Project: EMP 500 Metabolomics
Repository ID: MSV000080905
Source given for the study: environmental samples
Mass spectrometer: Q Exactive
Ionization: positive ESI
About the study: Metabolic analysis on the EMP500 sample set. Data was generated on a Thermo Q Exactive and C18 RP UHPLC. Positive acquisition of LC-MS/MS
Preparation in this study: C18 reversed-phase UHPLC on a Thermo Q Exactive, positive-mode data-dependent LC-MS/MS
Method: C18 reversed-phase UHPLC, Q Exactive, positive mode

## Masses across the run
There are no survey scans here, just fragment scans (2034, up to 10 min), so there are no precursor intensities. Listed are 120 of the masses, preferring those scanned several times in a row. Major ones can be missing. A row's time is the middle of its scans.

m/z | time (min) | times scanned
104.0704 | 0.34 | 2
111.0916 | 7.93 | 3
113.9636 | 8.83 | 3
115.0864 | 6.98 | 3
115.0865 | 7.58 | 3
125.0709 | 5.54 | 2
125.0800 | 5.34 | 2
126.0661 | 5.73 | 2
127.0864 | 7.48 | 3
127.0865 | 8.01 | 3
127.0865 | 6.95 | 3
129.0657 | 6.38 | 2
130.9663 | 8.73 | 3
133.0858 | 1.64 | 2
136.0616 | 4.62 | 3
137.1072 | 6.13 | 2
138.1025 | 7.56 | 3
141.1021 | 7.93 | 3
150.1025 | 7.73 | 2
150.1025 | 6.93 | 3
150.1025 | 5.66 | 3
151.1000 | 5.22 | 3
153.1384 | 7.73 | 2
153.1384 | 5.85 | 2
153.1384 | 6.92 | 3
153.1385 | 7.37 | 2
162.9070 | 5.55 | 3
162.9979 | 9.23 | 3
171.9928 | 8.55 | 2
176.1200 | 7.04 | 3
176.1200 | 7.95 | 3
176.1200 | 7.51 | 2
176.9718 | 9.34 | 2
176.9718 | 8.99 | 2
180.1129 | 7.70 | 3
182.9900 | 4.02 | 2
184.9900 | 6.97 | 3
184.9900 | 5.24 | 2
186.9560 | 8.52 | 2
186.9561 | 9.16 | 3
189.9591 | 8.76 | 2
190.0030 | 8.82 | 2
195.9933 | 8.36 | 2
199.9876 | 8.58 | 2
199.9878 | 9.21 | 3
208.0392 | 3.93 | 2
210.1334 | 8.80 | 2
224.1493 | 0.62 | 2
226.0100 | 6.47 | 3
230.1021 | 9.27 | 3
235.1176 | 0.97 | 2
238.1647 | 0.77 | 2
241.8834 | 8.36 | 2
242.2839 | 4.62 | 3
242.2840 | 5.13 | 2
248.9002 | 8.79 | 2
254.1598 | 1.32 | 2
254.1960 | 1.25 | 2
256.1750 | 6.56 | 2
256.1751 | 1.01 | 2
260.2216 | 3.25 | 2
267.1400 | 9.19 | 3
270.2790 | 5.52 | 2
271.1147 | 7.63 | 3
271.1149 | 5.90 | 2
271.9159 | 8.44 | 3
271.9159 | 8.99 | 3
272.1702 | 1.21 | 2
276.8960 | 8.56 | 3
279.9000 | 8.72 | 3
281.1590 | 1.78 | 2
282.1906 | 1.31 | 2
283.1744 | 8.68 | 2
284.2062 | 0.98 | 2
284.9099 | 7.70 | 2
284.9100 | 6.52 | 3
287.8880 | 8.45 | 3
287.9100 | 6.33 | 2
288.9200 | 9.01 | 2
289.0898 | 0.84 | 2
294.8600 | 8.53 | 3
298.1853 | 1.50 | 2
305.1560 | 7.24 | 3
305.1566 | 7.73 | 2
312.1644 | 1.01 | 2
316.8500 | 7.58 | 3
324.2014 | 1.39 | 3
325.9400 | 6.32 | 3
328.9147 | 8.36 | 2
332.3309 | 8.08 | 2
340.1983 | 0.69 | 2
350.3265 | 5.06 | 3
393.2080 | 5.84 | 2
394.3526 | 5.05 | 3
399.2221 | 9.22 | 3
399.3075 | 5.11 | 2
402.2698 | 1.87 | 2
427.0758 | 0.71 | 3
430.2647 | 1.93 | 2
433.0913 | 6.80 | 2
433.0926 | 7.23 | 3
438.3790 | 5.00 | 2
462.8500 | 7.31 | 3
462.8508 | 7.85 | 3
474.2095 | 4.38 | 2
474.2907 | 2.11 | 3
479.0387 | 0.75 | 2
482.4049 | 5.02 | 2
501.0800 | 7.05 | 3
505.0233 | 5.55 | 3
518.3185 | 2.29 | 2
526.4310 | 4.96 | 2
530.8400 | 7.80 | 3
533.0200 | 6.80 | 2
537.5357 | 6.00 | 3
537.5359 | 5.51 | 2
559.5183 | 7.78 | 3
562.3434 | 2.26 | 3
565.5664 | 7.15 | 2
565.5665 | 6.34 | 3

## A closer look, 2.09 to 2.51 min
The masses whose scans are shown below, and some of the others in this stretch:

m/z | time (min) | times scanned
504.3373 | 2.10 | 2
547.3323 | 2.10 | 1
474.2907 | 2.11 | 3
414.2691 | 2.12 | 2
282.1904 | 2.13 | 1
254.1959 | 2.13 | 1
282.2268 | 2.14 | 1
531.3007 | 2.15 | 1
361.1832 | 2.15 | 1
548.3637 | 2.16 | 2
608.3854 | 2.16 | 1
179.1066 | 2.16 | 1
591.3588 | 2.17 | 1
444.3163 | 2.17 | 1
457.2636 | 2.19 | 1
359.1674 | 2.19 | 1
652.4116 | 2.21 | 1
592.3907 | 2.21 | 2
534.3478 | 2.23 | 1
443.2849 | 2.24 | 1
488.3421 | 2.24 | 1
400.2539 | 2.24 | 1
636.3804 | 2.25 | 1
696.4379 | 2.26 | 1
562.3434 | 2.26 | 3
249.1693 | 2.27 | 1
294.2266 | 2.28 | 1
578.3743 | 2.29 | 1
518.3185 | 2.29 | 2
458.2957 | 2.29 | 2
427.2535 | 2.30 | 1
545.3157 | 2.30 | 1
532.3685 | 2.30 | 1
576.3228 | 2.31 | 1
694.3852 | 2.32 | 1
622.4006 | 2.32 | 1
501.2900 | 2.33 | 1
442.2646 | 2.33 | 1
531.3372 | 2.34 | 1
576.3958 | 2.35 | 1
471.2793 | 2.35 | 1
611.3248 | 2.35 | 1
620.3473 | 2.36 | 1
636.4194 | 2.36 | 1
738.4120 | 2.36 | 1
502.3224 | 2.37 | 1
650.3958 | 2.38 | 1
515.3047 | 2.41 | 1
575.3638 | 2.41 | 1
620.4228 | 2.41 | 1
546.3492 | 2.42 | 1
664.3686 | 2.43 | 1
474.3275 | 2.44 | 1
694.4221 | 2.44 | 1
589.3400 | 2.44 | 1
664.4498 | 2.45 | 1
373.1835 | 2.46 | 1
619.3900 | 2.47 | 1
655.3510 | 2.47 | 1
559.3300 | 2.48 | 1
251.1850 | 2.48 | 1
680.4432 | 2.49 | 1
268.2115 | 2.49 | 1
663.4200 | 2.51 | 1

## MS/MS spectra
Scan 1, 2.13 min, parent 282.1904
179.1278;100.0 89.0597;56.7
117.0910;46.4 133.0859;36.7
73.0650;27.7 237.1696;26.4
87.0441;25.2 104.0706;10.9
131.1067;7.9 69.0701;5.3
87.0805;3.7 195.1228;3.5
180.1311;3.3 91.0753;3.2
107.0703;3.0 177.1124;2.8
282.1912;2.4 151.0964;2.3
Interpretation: Ion formula probably C12H28NO6+. This ion alone may not settle the call. Confidence 0.80.
Peak assignments:
69.0701: C5H9+
73.0650: C4H9O+
87.0441: C4H7O2+
89.0597: C4H9O2+
104.0706: C4H10NO2+
117.0910: C6H13O2+
131.1067: C7H15O2+
179.1278: C8H19O4+
237.1696: C11H25O5+ (CH3NO lost)
282.1912: C12H28NO6+ (precursor)

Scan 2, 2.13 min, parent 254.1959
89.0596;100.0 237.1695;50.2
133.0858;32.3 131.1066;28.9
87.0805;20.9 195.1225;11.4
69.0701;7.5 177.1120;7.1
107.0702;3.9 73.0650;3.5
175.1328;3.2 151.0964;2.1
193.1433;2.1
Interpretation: [M+NH4]+ of C11H24O5, probably 2-[2-[2-(2-propoxyethoxy)ethoxy]ethoxy]ethanol, CCCOCCOCCOCCOCCO. Confidence 0.74. Class: Organooxygen compounds.
Candidates for C11H24O5 [M+NH4]+, with the chance of each:
0.74 2-[2-[2-(2-propoxyethoxy)ethoxy]ethoxy]ethanol, CCCOCCOCCOCCOCCO
0.26 not listed
Peak assignments:
69.0701: C5H9+
87.0805: C5H11O+ (*CCOCCC)
89.0596: C4H9O2+ (*CCOCCO)
131.1066: C7H15O2+ (*CCOCCOCCC)
177.1120: C8H17O4+ (*CCOCCOCCOCCO)
195.1225: C8H19O5+ (*OCCOCCOCCOCCO)
237.1695: C11H25O5+ (NH3 lost)

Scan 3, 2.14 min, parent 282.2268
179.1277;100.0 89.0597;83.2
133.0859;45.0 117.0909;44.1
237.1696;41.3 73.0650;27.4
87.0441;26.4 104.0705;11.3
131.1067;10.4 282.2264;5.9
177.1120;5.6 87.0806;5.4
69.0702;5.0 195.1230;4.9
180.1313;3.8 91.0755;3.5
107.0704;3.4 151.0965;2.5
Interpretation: Ion C13H32NO5+, likely [M+NH4]+ of C13H28O5; structure open. This scan alone may not settle the call. Confidence 0.77.
Peak assignments:
69.0702: C5H9+
73.0650: C4H9O+
87.0441: C4H7O2+
87.0806: C5H11O+
89.0597: C4H9O2+
117.0909: C6H13O2+
131.1067: C7H15O2+
179.1277: C8H19O4+
195.1230: C8H19O5+ (C5H13N lost)
237.1696: C11H25O5+ (C2H7N lost)
282.2264: C13H32NO5+ (precursor)

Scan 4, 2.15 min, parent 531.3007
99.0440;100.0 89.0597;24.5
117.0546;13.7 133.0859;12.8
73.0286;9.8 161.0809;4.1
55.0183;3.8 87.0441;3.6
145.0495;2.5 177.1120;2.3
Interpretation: Ion formula probably C23H47O13+. Confidence 0.88.
Peak assignments:
73.0286: C3H5O2+
89.0597: C4H9O2+
99.0440: C5H7O2+
117.0546: C5H9O3+
161.0809: C7H13O4+

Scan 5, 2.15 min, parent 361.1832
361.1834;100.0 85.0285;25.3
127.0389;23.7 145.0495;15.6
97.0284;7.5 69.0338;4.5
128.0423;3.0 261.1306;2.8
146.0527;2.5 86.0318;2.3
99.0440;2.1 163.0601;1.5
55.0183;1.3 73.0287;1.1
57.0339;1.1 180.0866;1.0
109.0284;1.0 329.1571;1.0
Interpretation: Ion formula probably C15H30NaO8+. This ion alone may not settle the call. Confidence 0.65.
Peak assignments:
55.0183: C3H3O+
57.0339: C3H5O+
69.0338: C4H5O+
73.0287: C3H5O2+
85.0285: C4H5O2+
97.0284: C5H5O2+
99.0440: C5H7O2+
127.0389: C6H7O3+
145.0495: C6H9O4+
163.0601: C6H11O5+
261.1306: C10H22NaO6+
361.1834: C15H30NaO8+ (precursor)

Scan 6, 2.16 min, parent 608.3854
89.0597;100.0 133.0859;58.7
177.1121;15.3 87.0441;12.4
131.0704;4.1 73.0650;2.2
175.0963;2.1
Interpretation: C26H54O14, [M+NH4]+: HO-PEG13-OH or an isomer (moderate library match). OCCOCCOCCOCCOCCOCCOCCOCCOCCOCCOCCOCCOCCO.
Peak assignments:
73.0650: C4H9O+
87.0441: C4H7O2+
89.0597: C4H9O2+
177.1121: C8H17O4+

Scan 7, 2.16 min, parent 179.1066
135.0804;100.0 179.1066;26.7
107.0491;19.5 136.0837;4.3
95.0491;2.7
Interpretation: Composition C11H15O2+; not identified further. May be an in-source fragment. Confidence 0.99.
Peak assignments:
107.0491: C7H7O+ (C4H8O lost)
135.0804: C9H11O+ (C2H4O lost)
179.1066: C11H15O2+ (precursor)

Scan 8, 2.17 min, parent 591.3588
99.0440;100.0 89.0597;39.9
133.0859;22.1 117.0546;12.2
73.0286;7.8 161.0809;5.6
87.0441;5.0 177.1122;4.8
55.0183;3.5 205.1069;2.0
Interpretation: Comes out with scan 6, and the two masses fit one molecule, C26H54O14, as [M+NH4]+ there and [M+H]+ here. Tentatively HO-PEG13-OH, OCCOCCOCCOCCOCCOCCOCCOCCOCCOCCOCCOCCOCCO or a related isomer (C26H54O14, [M+H]+). Confidence 0.68. Class: Organooxygen compounds.
Candidates for C26H54O14 [M+H]+, with the chance of each:
0.39 HO-PEG13-OH, OCCOCCOCCOCCOCCOCCOCCOCCOCCOCCOCCOCCOCCO
0.61 not listed
Peak assignments:
73.0286: C3H5O2+
87.0441: C4H7O2+
89.0597: C4H9O2+
99.0440: C5H7O2+
117.0546: C5H9O3+
161.0809: C7H13O4+
177.1122: C8H17O4+

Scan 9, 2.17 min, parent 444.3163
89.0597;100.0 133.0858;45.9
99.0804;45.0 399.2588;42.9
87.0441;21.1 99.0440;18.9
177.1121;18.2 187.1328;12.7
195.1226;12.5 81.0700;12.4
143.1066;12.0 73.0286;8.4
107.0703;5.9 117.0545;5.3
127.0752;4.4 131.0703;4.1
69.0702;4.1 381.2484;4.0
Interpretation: Ion C20H46NO9+, likely [M+NH4]+ of C20H42O9; structure open. Confidence 0.83. Class: Organooxygen compounds.
Peak assignments:
69.0702: C5H9+
73.0286: C3H5O2+
81.0700: C6H9+
87.0441: C4H7O2+
89.0597: C4H9O2+
99.0440: C5H7O2+
99.0804: C6H11O+
107.0703: C4H11O3+
117.0545: C5H9O3+
127.0752: C7H11O2+
131.0703: C6H11O3+
143.1066: C8H15O2+
177.1121: C8H17O4+
187.1328: C10H19O3+
195.1226: C8H19O5+
381.2484: C18H37O8+
399.2588: C18H39O9+ (C2H7N lost)

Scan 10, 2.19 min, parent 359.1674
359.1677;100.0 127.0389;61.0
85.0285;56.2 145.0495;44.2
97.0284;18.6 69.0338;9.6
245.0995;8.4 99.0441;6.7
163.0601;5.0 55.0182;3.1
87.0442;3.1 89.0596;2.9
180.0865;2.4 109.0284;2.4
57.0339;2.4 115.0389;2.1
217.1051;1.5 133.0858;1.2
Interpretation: Low-mass fragments fit 99.0441 C5H7O2+, 97.0284 C5H5O2+, 87.0442 C4H7O2+, 85.0285 C4H5O2+, 69.0338 C4H5O+, 55.0182 C3H3O+.

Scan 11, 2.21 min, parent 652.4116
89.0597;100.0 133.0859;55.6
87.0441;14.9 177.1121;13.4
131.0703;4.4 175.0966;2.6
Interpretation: [M+NH4]+ of C28H58O15. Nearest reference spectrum HO-PEG14-OH, C(CO)OCCOCCOCCOCCOCCOCCOCCOCCOCCOCCOCCOCCOCCO; the fit is partial, so an isomer is as likely.
Peak assignments:
87.0441: C4H7O2+
89.0597: C4H9O2+
131.0703: C6H11O3+
175.0966: C8H15O4+
177.1121: C8H17O4+

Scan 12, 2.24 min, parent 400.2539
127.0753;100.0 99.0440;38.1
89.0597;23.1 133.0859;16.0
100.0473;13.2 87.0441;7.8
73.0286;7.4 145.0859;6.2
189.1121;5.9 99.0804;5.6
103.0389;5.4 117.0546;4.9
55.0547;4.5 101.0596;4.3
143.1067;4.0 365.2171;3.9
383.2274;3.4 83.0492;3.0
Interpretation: Ion formula probably C17H38NO9+. This scan alone may not settle the call. Confidence 0.60.
Candidates for C17H34O9 [M+NH4]+, with the chance of each:
0.17 COCCOCCOCCOCCOCCOCCOCCC(=O)OC
0.83 not listed
Peak assignments:
55.0547: C4H7+
73.0286: C3H5O2+
87.0441: C4H7O2+
89.0597: C4H9O2+
99.0440: C5H7O2+
99.0804: C6H11O+
101.0596: C5H9O2+
103.0389: C4H7O3+
117.0546: C5H9O3+
127.0753: C7H11O2+
143.1067: C8H15O2+
145.0859: C7H13O3+
189.1121: C9H17O4+

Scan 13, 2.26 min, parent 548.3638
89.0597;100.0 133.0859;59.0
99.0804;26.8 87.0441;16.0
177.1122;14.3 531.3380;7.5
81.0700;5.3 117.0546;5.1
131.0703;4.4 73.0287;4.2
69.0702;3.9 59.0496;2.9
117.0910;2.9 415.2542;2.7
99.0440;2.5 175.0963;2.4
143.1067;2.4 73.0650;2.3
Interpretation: Ion C24H54NO12+, likely [M+NH4]+ of C24H50O12; structure open. Confidence 0.97. Class: Organooxygen compounds.
Peak assignments:
73.0287: C3H5O2+
81.0700: C6H9+
87.0441: C4H7O2+
89.0597: C4H9O2+
99.0804: C6H11O+
117.0546: C5H9O3+
131.0703: C6H11O3+
177.1122: C8H17O4+
531.3380: C24H51O12+ (NH3 lost)

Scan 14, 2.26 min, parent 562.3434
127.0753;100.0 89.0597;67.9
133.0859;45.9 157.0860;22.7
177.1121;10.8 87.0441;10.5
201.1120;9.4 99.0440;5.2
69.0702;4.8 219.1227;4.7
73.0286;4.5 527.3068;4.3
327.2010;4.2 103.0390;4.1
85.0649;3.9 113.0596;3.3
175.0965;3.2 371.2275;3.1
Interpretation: Ion C24H52NO13+, likely [M+NH4]+ of C24H48O13; structure open. Confidence 0.90.
Peak assignments:
69.0702: C5H9+
73.0286: C3H5O2+
87.0441: C4H7O2+
89.0597: C4H9O2+
99.0440: C5H7O2+
103.0390: C4H7O3+
127.0753: C7H11O2+
157.0860: C8H13O3+
177.1121: C8H17O4+
201.1120: C10H17O4+
219.1227: C10H19O5+
327.2010: C14H31O8+
527.3068: C24H47O12+ (H2O + NH3 lost)

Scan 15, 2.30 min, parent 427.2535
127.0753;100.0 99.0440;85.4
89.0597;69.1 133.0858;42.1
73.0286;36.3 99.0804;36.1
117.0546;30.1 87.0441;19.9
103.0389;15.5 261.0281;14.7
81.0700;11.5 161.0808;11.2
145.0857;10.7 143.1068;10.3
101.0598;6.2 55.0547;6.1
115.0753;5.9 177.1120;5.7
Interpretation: Ranked ion formulas (unconfirmed): C19H39O10+, score 0.82. Top candidate: [M+H]+ of C19H38O10. If C19H39O10+: peaks explained: 177.1120 C8H17O4+, 161.0808 C7H13O4+, 145.0857 C7H13O3+, 143.1068 C8H15O2+, 127.0753 C7H11O2+, 117.0546 C5H9O3+, 115.0753 C6H11O2+, 103.0389 C4H7O3+, 101.0598 C5H9O2+, 99.0804 C6H11O+, 99.0440 C5H7O2+, 89.0597 C4H9O2+, 87.0441 C4H7O2+, 81.0700 C6H9+, 73.0286 C3H5O2+, 55.0547 C4H7+.

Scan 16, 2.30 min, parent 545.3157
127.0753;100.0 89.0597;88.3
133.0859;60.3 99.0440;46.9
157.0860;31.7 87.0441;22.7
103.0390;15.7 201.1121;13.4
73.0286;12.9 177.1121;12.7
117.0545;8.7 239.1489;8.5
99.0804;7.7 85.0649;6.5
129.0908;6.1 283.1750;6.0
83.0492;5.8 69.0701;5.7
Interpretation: Appears at about the same time as scan 14, and together they fit one molecule, C24H48O13, as [M+NH4]+ there and [M+H]+ here. The ion is then C24H49O13+.
Peak assignments:
69.0701: C5H9+
73.0286: C3H5O2+
83.0492: C5H7O+
85.0649: C5H9O+
87.0441: C4H7O2+
89.0597: C4H9O2+
99.0440: C5H7O2+
99.0804: C6H11O+
103.0390: C4H7O3+
117.0545: C5H9O3+
127.0753: C7H11O2+
129.0908: C7H13O2+
157.0860: C8H13O3+
177.1121: C8H17O4+
201.1121: C10H17O4+
239.1489: C10H23O6+
283.1750: C12H27O7+

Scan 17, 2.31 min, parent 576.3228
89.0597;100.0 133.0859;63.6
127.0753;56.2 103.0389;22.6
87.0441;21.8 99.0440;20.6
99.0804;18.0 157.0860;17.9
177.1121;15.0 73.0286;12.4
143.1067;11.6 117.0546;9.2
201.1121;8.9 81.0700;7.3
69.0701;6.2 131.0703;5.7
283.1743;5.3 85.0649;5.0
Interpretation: Ion C24H50NO14+, likely [M+NH4]+ of C24H46O14; structure open. This scan alone may not settle the call. Confidence 0.84.
Candidates for C24H46O14 [M+NH4]+, with the chance of each:
0.13 O=C(O)CCC(=O)OCCOCCOCCOCCOCCOCCOCCOCCOCCOCCO (in silico)
0.87 not listed
Peak assignments:
69.0701: C5H9+
73.0286: C3H5O2+
81.0700: C6H9+
85.0649: C5H9O+
87.0441: C4H7O2+
89.0597: C4H9O2+
99.0440: C5H7O2+
99.0804: C6H11O+
103.0389: C4H7O3+
117.0546: C5H9O3+
127.0753: C7H11O2+
131.0703: C6H11O3+
143.1067: C8H15O2+
157.0860: C8H13O3+
177.1121: C8H17O4+
201.1121: C10H17O4+
283.1743: C12H27O7+

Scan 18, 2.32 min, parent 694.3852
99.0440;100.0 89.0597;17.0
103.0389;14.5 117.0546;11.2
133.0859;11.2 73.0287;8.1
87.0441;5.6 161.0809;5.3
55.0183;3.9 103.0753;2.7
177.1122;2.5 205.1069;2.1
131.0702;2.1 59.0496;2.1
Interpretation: Ranked ion formulas (unconfirmed): C29H60NO17+, score 0.35. Low-mass fragments fit 117.0546 C5H9O3+, 103.0389 C4H7O3+, 99.0440 C5H7O2+, 89.0597 C4H9O2+, 87.0441 C4H7O2+, 73.0287 C3H5O2+.

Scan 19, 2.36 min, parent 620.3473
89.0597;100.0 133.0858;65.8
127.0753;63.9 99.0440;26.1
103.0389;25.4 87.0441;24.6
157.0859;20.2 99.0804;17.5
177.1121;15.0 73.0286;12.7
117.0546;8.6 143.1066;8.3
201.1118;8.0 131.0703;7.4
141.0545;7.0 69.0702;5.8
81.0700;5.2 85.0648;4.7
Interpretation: Ion formula probably C26H54NO15+. This spectrum alone may not be enough to confirm it. Confidence 0.54.
Candidates for C26H50O15 [M+NH4]+, with the chance of each:
0.21 O=C(O)CCOCCOCCOCCOCCOCCOCCOCCOCCOCCOCCOCCC(=O)O
0.79 not listed
Peak assignments:
69.0702: C5H9+
73.0286: C3H5O2+
81.0700: C6H9+
85.0648: C5H9O+
87.0441: C4H7O2+
89.0597: C4H9O2+
99.0440: C5H7O2+
99.0804: C6H11O+
103.0389: C4H7O3+
117.0546: C5H9O3+
127.0753: C7H11O2+
131.0703: C6H11O3+
141.0545: C7H9O3+
143.1066: C8H15O2+
157.0859: C8H13O3+
177.1121: C8H17O4+
201.1118: C10H17O4+

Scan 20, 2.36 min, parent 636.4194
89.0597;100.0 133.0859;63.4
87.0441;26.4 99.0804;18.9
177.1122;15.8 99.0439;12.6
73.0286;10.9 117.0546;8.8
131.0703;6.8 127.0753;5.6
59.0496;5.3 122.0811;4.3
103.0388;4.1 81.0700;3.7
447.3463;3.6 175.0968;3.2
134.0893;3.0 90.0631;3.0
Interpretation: Ion C28H62NO14+, likely [M+NH4]+ of C28H58O14; structure open. Confidence 0.95.
Peak assignments:
59.0496: C3H7O+
73.0286: C3H5O2+
87.0441: C4H7O2+
89.0597: C4H9O2+
99.0439: C5H7O2+
99.0804: C6H11O+
103.0388: C4H7O3+
117.0546: C5H9O3+
127.0753: C7H11O2+
131.0703: C6H11O3+
177.1122: C8H17O4+

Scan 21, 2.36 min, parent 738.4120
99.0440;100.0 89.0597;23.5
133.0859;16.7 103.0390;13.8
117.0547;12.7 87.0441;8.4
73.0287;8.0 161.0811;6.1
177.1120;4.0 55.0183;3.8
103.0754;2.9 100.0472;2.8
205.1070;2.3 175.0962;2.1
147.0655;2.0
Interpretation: Ranked ion formulas (unconfirmed): C31H64NO18+, score 0.31. Low-mass fragments fit 117.0547 C5H9O3+, 103.0390 C4H7O3+, 89.0597 C4H9O2+, 87.0441 C4H7O2+, 73.0287 C3H5O2+.

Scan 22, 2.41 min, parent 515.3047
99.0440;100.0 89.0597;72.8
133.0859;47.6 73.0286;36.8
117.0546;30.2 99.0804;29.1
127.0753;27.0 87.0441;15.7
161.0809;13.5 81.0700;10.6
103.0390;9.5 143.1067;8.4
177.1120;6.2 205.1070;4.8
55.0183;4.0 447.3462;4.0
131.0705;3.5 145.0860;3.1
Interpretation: Ranked ion formulas (unconfirmed): C23H47O12+, score 0.42. Low-mass fragments fit 143.1067 C8H15O2+, 117.0546 C5H9O3+, 103.0390 C4H7O3+, 99.0804 C6H11O+, 99.0440 C5H7O2+, 89.0597 C4H9O2+, 87.0441 C4H7O2+, 81.0700 C6H9+, 73.0286 C3H5O2+.

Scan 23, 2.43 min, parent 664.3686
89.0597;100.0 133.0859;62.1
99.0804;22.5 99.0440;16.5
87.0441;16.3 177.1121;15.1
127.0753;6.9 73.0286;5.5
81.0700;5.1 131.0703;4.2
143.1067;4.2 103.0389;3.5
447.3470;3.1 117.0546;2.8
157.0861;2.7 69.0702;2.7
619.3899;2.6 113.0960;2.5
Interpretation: Ranked ion formulas (unconfirmed): C35H54NO11+, score 0.62. Top candidate: [M+NH4]+ of C35H50O11. If C35H54NO11+: assigned ions: 177.1121 C8H17O4+, 143.1067 C8H15O2+, 131.0703 C6H11O3+, 127.0753 C7H11O2+, 99.0804 C6H11O+, 99.0440 C5H7O2+, 89.0597 C4H9O2+, 87.0441 C4H7O2+, 81.0700 C6H9+, 73.0286 C3H5O2+.

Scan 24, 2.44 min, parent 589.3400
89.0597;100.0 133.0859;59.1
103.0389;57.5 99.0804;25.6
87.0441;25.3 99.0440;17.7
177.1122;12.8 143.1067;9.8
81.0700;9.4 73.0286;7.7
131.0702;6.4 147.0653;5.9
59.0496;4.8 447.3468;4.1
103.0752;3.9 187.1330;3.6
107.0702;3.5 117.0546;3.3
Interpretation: Ion C26H53O14+, likely [M+H]+ of C26H52O14; structure open. Confidence 0.83.
Peak assignments:
59.0496: C3H7O+
73.0286: C3H5O2+
81.0700: C6H9+
87.0441: C4H7O2+
89.0597: C4H9O2+
99.0440: C5H7O2+
99.0804: C6H11O+
103.0389: C4H7O3+
131.0702: C6H11O3+
143.1067: C8H15O2+
147.0653: C6H11O4+
177.1122: C8H17O4+

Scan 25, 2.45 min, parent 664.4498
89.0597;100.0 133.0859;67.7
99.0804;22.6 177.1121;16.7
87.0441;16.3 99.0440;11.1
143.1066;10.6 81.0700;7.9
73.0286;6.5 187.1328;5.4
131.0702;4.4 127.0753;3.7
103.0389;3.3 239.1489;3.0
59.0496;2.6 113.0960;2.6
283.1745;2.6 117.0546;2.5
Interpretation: Ion C30H66NO14+, likely [M+NH4]+ of C30H62O14; structure open. Confidence 0.96.
Candidates for C30H62O14 [M+NH4]+, with the chance of each:
0.07 CC(C)COCCOCCOCCOCCOCCOCCOCCOCCOCCOCCOCCOCCOCCO
0.03 CCCCOCCOCCOCCOCCOCCOCCOCCOCCOCCOCCOCCOCCOCCO (in silico)
0.90 not listed
Peak assignments:
73.0286: C3H5O2+
81.0700: C6H9+
87.0441: C4H7O2+
89.0597: C4H9O2+
99.0440: C5H7O2+
99.0804: C6H11O+
131.0702: C6H11O3+
143.1066: C8H15O2+
177.1121: C8H17O4+
187.1328: C10H19O3+

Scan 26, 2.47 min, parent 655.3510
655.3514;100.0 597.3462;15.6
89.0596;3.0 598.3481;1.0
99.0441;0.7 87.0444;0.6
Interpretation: Ion C28H56NaO15+, likely [M+Na]+ of C28H56O15; structure open. This ion alone may not settle the call. Confidence 0.90.
Peak assignments:
87.0444: C4H7O2+
89.0596: C4H9O2+
99.0441: C5H7O2+
655.3514: C28H56NaO15+ (precursor)

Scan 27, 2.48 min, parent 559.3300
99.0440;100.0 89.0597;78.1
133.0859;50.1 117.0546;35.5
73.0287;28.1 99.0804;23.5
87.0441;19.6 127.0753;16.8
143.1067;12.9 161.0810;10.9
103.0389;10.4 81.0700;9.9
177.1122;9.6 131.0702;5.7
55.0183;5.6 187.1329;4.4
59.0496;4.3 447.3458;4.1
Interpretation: Ion C25H51O13+, likely [M+H]+ of C25H50O13; structure open. Confidence 0.79.
Peak assignments:
55.0183: C3H3O+
59.0496: C3H7O+
73.0287: C3H5O2+
81.0700: C6H9+
87.0441: C4H7O2+
89.0597: C4H9O2+
99.0440: C5H7O2+
99.0804: C6H11O+
103.0389: C4H7O3+
117.0546: C5H9O3+
127.0753: C7H11O2+
131.0702: C6H11O3+
143.1067: C8H15O2+
161.0810: C7H13O4+
177.1122: C8H17O4+
187.1329: C10H19O3+

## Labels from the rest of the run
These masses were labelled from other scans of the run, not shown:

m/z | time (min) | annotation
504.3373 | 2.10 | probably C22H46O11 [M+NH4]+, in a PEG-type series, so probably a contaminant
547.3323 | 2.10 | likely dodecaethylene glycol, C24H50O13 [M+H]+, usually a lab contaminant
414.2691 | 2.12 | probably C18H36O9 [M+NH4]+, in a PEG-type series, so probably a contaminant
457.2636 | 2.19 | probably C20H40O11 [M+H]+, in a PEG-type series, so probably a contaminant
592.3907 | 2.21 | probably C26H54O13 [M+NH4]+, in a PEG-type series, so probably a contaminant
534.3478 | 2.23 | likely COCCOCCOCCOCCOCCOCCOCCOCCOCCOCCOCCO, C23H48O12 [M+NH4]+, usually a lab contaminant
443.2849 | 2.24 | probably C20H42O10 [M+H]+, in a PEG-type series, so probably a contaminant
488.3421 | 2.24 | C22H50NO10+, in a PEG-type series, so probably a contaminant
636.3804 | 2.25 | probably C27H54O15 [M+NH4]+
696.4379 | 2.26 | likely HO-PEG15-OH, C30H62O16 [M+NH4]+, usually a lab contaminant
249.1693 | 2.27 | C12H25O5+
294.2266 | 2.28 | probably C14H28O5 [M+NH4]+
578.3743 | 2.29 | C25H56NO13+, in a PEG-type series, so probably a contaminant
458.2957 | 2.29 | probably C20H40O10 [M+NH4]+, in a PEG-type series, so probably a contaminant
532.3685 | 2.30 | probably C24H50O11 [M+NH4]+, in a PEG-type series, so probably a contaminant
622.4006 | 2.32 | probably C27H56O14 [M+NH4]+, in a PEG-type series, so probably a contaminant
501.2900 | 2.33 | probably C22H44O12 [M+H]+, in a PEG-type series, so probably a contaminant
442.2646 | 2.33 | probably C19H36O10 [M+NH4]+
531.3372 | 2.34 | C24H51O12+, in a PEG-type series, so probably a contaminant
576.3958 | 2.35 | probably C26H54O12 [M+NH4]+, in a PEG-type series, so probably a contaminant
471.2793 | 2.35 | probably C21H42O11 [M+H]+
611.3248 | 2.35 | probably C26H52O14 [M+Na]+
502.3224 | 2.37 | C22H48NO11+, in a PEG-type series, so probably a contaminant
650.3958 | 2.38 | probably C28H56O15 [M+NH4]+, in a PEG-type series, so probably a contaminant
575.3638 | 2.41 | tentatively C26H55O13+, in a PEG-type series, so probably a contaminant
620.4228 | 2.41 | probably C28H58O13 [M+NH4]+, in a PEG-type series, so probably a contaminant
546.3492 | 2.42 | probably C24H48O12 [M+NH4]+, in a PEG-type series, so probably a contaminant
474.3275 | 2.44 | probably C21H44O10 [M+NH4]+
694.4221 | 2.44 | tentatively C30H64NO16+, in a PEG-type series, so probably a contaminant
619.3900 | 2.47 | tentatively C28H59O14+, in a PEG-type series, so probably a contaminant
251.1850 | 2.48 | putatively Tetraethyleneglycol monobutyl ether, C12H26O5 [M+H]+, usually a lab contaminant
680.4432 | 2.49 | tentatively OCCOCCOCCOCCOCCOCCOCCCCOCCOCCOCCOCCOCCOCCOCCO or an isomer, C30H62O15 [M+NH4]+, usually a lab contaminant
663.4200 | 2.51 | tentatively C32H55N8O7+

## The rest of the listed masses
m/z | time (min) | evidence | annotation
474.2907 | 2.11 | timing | probably [M+NH4]+ of the molecule that gives 457.2636 (C20H40O11), in a PEG-type series, so probably a contaminant
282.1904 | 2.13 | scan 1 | tentatively C12H28NO6+, in a PEG-type series, so probably a contaminant
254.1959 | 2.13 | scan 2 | likely 2-[2-[2-(2-propoxyethoxy)ethoxy]ethoxy]ethanol, C11H24O5 [M+NH4]+, usually a lab contaminant
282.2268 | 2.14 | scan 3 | probably C13H28O5 [M+NH4]+
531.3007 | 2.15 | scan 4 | tentatively C23H47O13+
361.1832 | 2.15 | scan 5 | tentatively C15H30NaO8+
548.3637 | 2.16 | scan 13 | probably C24H50O12 [M+NH4]+, in a PEG-type series, so probably a contaminant
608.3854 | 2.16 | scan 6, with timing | probably [M+NH4]+ of the molecule that gives 591.3588 (tentatively HO-PEG13-OH or an isomer), usually a lab contaminant
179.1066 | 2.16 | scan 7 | C11H15O2+
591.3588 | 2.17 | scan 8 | tentatively HO-PEG13-OH or an isomer, C26H54O14 [M+H]+, usually a lab contaminant
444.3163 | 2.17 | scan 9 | probably C20H42O9 [M+NH4]+, in a PEG-type series, so probably a contaminant
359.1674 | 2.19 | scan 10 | unknown
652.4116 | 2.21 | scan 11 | tentatively HO-PEG14-OH or an isomer, C28H58O15 [M+NH4]+, usually a lab contaminant
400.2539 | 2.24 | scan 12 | tentatively C17H38NO9+
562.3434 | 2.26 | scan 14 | probably C24H48O13 [M+NH4]+, in a PEG-type series, so probably a contaminant
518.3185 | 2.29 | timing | probably [M+NH4]+ of the molecule that gives 501.2900 (C22H44O12), in a PEG-type series, so probably a contaminant
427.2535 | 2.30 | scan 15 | unknown
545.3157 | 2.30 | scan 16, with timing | probably [M+H]+ of the molecule that gives 562.3434 (C24H48O13), in a PEG-type series, so probably a contaminant
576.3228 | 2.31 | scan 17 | probably C24H46O14 [M+NH4]+
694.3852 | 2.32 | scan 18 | unknown
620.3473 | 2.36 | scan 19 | tentatively C26H54NO15+
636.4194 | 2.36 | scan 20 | probably C28H58O14 [M+NH4]+, in a PEG-type series, so probably a contaminant
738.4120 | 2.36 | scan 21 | unknown
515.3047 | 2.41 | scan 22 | unknown
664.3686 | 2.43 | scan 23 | unknown
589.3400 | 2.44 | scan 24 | probably C26H52O14 [M+H]+, in a PEG-type series, so probably a contaminant
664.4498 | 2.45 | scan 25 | probably C30H62O14 [M+NH4]+, in a PEG-type series, so probably a contaminant
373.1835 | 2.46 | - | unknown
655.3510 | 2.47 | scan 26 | probably C28H56O15 [M+Na]+
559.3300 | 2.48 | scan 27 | probably C25H50O13 [M+H]+
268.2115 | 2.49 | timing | probably [M+NH4]+ of the molecule that gives 251.1850 (putatively Tetraethyleneglycol monobutyl ether), usually a lab contaminant

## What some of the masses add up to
- At 2.17 min, 2 masses probably come from one molecule, tentatively HO-PEG13-OH or an isomer (C26H54O14), usually a lab contaminant: 591.3588 [M+H]+ and 608.3854 [M+NH4]+.
- At 2.19 min, 2 masses probably come from one molecule, C20H40O11, in a PEG-type series, so probably a contaminant: 457.2636 [M+H]+ and 474.2907 [M+NH4]+.
- At 2.26 min, 2 masses probably come from one molecule, C24H48O13, in a PEG-type series, so probably a contaminant: 562.3434 [M+NH4]+ and 545.3157 [M+H]+.
- At 2.33 min, 2 masses probably come from one molecule, C22H44O12, in a PEG-type series, so probably a contaminant: 501.2900 [M+H]+ and 518.3185 [M+NH4]+.
- At 2.48 min, 2 masses probably come from one molecule, putatively Tetraethyleneglycol monobutyl ether (C12H26O5), usually a lab contaminant: 251.1850 [M+H]+ and 268.2115 [M+NH4]+.